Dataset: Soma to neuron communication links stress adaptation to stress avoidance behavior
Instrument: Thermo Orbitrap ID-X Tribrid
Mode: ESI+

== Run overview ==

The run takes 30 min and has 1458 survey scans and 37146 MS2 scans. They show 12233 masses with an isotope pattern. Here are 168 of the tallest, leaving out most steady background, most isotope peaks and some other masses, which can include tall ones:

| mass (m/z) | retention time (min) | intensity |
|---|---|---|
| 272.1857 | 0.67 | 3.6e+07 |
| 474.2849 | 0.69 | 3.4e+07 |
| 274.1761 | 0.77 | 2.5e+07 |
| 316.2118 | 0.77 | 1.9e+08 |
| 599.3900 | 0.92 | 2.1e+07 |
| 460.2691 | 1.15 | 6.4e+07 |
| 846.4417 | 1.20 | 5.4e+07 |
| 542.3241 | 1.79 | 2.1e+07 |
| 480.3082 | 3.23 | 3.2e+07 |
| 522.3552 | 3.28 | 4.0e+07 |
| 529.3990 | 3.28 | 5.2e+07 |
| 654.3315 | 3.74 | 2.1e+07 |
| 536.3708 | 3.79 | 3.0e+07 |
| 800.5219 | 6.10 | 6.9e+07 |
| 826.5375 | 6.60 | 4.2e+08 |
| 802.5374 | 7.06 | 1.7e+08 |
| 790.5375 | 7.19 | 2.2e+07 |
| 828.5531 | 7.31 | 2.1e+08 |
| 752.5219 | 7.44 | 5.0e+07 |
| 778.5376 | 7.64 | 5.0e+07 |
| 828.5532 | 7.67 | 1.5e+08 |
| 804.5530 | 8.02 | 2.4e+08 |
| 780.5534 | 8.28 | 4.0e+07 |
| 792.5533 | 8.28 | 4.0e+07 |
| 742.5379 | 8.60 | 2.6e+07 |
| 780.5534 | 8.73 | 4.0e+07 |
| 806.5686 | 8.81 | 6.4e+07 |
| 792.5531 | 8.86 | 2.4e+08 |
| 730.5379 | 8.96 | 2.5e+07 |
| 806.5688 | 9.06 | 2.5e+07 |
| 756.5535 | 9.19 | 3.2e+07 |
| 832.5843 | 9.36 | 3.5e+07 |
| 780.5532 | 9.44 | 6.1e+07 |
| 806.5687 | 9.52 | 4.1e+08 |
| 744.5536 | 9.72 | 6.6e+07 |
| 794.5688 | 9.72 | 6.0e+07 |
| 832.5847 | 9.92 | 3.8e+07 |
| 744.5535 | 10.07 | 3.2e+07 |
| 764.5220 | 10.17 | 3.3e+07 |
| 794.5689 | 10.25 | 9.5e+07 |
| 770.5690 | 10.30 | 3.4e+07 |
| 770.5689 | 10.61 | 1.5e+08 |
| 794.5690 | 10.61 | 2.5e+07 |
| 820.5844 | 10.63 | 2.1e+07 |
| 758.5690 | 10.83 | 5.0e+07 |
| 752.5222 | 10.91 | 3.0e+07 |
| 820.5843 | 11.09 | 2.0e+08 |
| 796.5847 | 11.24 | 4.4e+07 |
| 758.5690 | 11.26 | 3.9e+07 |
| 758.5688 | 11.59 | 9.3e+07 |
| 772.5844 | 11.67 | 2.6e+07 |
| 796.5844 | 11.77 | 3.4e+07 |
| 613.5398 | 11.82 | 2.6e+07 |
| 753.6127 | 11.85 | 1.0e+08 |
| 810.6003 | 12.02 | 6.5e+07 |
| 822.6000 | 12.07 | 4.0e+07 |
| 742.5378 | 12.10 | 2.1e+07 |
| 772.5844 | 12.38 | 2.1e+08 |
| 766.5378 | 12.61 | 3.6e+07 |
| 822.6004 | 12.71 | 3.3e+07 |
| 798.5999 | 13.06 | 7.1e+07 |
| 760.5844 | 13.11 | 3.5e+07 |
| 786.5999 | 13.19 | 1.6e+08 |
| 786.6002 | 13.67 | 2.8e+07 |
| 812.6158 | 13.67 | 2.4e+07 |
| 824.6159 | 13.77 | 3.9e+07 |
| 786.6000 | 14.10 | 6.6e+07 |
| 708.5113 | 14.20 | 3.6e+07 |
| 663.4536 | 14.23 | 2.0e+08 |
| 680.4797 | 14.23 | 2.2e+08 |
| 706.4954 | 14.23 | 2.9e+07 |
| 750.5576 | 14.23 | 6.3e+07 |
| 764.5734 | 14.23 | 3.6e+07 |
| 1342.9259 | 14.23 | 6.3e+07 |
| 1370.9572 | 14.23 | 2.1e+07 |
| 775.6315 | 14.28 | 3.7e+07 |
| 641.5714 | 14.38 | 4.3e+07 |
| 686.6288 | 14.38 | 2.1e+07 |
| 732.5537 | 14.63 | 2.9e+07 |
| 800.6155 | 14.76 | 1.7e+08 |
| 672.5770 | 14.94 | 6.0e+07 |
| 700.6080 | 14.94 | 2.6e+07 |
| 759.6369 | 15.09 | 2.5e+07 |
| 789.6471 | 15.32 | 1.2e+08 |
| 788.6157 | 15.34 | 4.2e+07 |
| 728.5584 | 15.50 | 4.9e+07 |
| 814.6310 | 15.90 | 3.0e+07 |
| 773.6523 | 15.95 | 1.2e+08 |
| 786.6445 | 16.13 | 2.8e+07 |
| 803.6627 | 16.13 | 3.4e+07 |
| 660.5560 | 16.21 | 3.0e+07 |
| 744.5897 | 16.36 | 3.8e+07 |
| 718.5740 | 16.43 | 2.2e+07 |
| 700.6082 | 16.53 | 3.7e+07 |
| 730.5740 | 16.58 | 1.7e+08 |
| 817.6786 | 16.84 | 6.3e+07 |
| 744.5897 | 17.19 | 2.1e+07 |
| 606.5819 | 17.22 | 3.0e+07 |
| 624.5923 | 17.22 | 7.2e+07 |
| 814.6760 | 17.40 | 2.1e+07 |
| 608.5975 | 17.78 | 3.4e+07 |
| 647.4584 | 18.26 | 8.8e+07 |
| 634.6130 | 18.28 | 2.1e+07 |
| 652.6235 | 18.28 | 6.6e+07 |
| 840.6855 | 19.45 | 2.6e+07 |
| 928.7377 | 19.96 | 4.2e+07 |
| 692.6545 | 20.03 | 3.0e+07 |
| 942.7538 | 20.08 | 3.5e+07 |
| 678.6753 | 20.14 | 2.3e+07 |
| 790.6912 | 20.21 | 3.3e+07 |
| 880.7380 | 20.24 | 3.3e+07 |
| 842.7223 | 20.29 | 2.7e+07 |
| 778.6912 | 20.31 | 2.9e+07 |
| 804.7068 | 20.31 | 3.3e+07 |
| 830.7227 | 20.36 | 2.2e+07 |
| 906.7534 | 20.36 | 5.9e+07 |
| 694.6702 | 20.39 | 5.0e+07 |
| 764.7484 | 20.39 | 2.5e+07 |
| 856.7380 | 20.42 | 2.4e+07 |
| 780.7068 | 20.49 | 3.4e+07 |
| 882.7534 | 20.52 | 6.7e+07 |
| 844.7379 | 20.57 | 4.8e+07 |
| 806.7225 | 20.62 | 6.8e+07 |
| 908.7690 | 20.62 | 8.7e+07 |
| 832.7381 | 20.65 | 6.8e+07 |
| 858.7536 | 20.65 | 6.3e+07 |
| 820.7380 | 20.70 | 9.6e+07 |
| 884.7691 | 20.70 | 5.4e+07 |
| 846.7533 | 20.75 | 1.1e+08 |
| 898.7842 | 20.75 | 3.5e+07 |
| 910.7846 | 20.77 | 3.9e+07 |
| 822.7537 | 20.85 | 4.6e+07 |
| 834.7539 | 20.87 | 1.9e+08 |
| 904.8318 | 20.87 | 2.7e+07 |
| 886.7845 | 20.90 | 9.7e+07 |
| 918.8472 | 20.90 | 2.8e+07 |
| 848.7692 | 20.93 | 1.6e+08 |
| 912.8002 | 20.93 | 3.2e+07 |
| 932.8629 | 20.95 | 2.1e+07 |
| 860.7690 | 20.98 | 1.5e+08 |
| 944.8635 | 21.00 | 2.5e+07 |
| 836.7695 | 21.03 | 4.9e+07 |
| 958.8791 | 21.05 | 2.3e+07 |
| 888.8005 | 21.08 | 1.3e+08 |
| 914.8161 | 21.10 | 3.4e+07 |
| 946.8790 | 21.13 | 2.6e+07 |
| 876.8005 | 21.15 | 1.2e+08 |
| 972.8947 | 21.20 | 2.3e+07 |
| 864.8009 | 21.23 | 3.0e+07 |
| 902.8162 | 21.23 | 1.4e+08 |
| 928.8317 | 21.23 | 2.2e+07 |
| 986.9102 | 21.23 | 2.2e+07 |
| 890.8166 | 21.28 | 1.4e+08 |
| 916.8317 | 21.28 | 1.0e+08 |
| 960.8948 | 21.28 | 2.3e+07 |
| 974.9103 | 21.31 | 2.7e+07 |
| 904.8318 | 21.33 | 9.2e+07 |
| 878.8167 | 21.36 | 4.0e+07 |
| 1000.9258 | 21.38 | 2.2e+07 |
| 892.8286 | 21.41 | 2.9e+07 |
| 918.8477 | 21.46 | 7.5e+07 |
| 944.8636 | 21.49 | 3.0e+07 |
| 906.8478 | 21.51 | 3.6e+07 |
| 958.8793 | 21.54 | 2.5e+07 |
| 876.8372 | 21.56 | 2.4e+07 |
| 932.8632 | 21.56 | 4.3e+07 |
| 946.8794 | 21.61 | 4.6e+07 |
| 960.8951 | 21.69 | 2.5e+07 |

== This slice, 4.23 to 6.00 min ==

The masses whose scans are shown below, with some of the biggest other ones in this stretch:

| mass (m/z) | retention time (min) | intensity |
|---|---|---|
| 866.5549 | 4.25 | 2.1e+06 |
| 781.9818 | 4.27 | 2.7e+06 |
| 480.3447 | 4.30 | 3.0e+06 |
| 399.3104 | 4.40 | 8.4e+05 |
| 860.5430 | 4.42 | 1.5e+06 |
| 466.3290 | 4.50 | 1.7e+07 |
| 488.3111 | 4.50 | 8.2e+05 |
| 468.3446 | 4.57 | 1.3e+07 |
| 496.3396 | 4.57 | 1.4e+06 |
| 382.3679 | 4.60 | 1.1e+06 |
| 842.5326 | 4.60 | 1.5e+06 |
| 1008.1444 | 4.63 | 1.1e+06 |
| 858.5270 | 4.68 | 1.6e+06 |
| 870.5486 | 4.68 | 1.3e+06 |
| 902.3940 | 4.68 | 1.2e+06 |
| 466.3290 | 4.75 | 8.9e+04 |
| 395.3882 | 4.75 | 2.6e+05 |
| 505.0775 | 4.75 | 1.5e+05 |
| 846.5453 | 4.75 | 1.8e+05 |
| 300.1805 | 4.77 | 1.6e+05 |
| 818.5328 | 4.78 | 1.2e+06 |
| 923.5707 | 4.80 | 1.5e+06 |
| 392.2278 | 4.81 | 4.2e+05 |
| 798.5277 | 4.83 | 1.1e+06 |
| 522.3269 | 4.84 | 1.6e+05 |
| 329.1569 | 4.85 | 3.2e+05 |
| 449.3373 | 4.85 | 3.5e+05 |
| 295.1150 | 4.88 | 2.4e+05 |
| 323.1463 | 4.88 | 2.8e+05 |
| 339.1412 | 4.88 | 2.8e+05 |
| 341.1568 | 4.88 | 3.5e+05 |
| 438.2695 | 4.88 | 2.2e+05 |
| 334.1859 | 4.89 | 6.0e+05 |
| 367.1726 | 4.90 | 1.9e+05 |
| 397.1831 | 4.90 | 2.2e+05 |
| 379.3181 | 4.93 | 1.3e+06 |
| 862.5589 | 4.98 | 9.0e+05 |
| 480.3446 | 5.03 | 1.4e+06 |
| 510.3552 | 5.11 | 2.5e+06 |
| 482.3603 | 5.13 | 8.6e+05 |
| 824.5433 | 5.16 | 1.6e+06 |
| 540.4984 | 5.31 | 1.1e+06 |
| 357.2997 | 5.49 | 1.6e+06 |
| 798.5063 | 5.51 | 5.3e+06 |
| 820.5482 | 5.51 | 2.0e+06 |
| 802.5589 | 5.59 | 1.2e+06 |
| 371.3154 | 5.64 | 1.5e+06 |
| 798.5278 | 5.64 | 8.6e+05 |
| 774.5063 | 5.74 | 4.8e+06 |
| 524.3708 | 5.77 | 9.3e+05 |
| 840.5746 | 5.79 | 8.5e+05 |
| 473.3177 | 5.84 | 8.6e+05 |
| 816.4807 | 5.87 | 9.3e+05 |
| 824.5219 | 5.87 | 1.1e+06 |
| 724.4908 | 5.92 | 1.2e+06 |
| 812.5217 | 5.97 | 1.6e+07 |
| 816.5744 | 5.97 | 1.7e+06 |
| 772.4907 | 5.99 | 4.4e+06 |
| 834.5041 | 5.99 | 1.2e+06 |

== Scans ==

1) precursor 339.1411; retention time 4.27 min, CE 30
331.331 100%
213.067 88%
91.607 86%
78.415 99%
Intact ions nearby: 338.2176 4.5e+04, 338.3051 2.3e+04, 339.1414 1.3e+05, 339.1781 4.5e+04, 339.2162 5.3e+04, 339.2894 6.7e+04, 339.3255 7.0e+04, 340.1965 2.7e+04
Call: The ion is C15H24NaO7+. This ion alone may not settle the call. Much of the strong signal is not assigned to this ion. The spectrum may be mixed.

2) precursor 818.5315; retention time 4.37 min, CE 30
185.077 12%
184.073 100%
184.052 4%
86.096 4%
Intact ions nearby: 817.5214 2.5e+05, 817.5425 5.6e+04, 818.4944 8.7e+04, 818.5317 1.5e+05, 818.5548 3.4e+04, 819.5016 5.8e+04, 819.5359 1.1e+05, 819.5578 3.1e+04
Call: [M+H]+ of PC 38:8;O, C46H76NO9P.

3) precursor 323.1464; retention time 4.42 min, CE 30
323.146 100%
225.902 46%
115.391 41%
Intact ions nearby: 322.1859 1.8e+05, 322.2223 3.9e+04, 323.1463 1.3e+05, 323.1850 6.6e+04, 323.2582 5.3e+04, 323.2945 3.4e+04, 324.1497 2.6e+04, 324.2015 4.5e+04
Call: The ion is C15H24NaO6+. This ion alone may not settle the call. The spectrum may be mixed.

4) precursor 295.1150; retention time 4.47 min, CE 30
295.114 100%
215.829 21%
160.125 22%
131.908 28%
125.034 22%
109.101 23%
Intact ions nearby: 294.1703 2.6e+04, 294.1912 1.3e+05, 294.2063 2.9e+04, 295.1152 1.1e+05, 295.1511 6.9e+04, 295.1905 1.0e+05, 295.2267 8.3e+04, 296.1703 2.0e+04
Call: The ion is C13H20NaO6+. This ion alone may not settle the call. The spectrum may be mixed.

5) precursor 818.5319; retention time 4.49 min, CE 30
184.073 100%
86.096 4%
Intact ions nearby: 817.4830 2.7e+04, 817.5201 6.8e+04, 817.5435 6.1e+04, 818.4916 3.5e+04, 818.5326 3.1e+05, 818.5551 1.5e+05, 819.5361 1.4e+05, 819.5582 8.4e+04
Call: [M+H]+ of PC 38:8;O, C46H76NO9P.

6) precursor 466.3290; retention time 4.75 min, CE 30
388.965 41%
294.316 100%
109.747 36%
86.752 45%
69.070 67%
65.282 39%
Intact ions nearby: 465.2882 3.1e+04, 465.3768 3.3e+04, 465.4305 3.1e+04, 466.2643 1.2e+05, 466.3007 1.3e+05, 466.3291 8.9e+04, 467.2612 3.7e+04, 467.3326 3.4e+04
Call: Ion formula probably C23H49NO6P+. The spectrum may be mixed.

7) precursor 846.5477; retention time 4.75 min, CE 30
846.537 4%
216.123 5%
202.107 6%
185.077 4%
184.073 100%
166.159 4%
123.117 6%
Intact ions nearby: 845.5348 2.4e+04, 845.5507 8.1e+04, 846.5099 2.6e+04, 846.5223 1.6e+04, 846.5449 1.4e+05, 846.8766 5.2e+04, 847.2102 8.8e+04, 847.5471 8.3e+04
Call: Ion formula probably C44H81NO12P+. The spectrum may be mixed.

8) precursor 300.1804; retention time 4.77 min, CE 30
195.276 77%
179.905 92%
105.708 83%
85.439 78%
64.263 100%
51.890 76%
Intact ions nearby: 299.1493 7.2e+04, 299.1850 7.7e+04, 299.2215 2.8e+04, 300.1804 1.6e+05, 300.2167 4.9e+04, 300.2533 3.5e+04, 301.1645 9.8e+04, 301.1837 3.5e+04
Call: Ion formula probably C15H26NO5+. A better scan would help confirm this. Much of the strong signal is not assigned to this ion.

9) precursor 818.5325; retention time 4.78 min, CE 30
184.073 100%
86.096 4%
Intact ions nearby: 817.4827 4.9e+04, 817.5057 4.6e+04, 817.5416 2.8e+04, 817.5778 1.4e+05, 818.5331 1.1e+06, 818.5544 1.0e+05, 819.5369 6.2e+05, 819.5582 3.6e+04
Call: [M+H]+ of PC 38:8;O, C46H76NO9P.

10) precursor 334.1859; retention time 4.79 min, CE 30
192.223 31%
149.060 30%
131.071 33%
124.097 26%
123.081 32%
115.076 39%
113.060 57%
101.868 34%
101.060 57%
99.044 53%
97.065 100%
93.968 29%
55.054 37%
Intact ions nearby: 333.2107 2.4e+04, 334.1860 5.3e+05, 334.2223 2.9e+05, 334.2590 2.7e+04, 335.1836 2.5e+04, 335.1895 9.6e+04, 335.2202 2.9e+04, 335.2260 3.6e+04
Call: Ion C15H28NO7+, likely [M+NH4]+ of C15H24O7; structure open.

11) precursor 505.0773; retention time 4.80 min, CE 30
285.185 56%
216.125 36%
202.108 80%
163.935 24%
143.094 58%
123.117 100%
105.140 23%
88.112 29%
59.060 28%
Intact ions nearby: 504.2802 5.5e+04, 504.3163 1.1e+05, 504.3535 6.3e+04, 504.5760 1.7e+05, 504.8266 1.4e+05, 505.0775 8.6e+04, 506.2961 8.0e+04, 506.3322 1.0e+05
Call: Low-mass fragments fit 123.117 C9H15+, 88.112 C5H14N+, 59.060 C2H7N2+. Ranked ion formulas (unconfirmed): C24H19ClN2NaO7+, score 0.10. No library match. The spectrum may be mixed.

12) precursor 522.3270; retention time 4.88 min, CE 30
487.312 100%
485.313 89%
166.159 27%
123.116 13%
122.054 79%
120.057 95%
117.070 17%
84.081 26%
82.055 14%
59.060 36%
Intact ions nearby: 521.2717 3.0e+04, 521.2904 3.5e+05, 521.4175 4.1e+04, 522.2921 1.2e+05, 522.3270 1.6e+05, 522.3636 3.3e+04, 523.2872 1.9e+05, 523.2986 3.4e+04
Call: Low-mass fragments fit 166.159 C11H20N+, 123.116 C9H15+, 84.081 C5H10N+, 59.060 C2H7N2+. Often a marker: 84.081 (lysine or pipecolate immonium); isomers are possible. Formula: undetermined. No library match.

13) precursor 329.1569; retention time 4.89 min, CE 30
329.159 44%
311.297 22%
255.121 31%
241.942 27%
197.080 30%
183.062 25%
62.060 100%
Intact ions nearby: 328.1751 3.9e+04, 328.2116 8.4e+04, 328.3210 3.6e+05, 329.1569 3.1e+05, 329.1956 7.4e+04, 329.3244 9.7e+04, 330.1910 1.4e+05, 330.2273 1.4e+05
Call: Low-mass fragments fit 62.060 C2H8NO+. Formula: undetermined. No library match.

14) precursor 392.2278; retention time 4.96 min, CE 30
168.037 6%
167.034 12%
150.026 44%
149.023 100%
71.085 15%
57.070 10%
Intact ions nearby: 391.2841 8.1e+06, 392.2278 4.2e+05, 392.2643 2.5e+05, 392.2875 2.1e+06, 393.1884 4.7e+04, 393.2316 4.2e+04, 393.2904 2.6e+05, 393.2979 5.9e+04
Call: Ion formula probably C18H34NO8+. The call may need more than this one scan. The spectrum may be mixed.

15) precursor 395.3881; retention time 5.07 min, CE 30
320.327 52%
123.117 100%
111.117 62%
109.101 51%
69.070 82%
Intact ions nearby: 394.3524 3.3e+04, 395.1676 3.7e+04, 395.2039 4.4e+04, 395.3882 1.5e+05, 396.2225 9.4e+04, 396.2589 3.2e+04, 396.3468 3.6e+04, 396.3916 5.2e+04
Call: The ion is C26H51O2+.

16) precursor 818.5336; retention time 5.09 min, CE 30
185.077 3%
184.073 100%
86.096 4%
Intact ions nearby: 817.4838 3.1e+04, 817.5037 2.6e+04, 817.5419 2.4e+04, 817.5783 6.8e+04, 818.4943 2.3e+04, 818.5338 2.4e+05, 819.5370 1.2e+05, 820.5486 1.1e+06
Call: [M+H]+ of PC 38:8;O, C46H76NO9P.

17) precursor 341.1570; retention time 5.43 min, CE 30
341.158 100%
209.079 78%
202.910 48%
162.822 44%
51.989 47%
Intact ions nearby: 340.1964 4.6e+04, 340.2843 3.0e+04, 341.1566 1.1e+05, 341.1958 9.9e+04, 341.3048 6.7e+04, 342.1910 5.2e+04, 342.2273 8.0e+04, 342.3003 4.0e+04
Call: Ion formula probably C15H26NaO7+. This ion alone may not settle the call. The spectrum may be mixed.

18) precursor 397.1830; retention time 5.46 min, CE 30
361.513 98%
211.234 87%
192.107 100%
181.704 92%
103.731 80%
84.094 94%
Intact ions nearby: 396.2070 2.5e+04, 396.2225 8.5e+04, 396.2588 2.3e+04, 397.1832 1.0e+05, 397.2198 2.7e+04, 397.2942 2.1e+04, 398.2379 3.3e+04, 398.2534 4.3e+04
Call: The ion is C18H30NaO8+. A better scan would help confirm this. Much of the strong signal is not assigned to this ion.

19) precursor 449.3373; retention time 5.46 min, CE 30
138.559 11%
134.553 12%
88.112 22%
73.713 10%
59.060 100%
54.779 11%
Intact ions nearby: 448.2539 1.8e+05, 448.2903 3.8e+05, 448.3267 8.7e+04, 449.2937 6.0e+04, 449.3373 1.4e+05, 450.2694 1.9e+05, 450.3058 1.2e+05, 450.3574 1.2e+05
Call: Ion formula probably C26H45N2O4+. A better scan would help confirm this.

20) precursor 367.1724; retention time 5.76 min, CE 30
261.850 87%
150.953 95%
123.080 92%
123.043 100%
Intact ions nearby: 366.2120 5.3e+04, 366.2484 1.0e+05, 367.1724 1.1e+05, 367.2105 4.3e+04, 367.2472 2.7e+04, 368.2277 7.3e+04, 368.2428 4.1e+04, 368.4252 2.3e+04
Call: The ion is C17H28NaO7+. This ion alone may not settle the call. The spectrum may be mixed.

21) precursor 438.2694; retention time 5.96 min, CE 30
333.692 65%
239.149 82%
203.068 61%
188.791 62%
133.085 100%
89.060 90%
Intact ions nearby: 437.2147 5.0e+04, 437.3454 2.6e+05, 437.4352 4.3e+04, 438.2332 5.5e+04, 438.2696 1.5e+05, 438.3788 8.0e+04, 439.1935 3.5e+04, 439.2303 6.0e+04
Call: Ion formula probably C20H40NO9+. A better scan would help confirm this.

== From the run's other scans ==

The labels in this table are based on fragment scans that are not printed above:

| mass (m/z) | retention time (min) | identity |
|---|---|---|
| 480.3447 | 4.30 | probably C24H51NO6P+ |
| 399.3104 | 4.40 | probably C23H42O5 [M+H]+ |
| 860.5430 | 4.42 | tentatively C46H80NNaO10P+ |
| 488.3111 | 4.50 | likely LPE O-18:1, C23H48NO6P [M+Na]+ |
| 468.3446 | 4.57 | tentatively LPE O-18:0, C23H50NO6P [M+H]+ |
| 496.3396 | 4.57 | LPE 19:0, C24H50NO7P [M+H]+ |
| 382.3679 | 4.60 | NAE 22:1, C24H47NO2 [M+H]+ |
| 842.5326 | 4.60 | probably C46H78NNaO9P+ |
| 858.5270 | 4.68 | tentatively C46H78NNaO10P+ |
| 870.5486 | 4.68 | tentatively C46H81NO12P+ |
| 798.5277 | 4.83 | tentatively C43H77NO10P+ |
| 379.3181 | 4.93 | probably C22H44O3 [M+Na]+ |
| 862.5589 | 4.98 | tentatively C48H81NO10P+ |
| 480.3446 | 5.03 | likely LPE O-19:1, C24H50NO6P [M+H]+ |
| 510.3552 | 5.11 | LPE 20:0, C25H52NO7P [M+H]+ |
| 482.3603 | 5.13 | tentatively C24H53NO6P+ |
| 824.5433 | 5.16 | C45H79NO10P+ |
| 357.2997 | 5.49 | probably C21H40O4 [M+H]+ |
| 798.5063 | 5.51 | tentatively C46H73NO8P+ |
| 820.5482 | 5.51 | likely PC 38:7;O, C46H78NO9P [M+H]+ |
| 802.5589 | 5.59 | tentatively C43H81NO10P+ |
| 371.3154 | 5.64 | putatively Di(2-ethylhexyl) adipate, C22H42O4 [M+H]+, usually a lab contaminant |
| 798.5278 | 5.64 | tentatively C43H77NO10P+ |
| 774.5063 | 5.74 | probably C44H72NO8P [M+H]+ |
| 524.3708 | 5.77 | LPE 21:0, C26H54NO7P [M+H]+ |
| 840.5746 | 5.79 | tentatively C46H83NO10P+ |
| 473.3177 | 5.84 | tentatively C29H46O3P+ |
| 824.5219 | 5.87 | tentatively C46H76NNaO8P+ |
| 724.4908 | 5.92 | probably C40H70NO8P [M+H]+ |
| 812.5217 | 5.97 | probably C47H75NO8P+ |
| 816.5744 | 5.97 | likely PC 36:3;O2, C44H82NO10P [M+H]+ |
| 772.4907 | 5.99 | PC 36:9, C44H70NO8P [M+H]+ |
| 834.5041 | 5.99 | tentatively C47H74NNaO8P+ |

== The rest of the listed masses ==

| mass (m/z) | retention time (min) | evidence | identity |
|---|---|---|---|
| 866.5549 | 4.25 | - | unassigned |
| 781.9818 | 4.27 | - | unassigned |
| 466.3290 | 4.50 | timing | probably [M+H]+ of the molecule that gives 488.3111 (likely LPE O-18:1) |
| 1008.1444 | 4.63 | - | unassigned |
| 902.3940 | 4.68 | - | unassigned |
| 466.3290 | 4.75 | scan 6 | tentatively C23H49NO6P+ (the spectrum may be mixed) |
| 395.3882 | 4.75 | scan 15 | C26H51O2+ |
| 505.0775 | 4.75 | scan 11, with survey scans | probably an isotope peak of 504.5759 |
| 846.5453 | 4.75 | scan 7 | tentatively C44H81NO12P+ (the spectrum may be mixed) |
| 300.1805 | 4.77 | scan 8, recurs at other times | tentatively C15H26NO5+ (the spectrum may be mixed) (perhaps background, or a peak's tail) |
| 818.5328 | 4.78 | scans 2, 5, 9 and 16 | PC 38:8;O, C46H76NO9P [M+H]+ |
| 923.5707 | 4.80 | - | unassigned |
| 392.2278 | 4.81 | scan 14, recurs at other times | tentatively C18H34NO8+ (the spectrum may be mixed) (perhaps background, or a peak's tail) |
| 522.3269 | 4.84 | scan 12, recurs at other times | unassigned (perhaps background, or a peak's tail) |
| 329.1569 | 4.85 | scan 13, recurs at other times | unassigned (perhaps background, or a peak's tail) |
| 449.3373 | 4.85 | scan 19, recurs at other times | tentatively C26H45N2O4+ (perhaps background, or a peak's tail) |
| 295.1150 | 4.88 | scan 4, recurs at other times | probably C13H20NaO6+ (the spectrum may be mixed) (perhaps background, or a peak's tail) |
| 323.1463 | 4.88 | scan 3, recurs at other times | probably C15H24NaO6+ (the spectrum may be mixed) (perhaps background, or a peak's tail) |
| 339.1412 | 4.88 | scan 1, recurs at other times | probably C15H24NaO7+ (the spectrum may be mixed) (perhaps background, or a peak's tail) |
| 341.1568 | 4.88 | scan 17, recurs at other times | tentatively C15H26NaO7+ (the spectrum may be mixed) (perhaps background, or a peak's tail) |
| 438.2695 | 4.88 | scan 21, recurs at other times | tentatively C20H40NO9+ (perhaps background, or a peak's tail) |
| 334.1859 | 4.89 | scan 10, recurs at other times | probably C15H24O7 [M+NH4]+ (perhaps background, or a peak's tail) |
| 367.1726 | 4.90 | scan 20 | probably C17H28NaO7+ (the spectrum may be mixed) |
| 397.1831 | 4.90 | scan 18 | probably C18H30NaO8+ (the spectrum may be mixed) |
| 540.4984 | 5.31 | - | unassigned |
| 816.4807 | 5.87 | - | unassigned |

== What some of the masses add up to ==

- At 4.50 min, 2 masses probably come from one molecule, likely LPE O-18:1 (C23H48NO6P): 488.3111 [M+Na]+ and 466.3290 [M+H]+.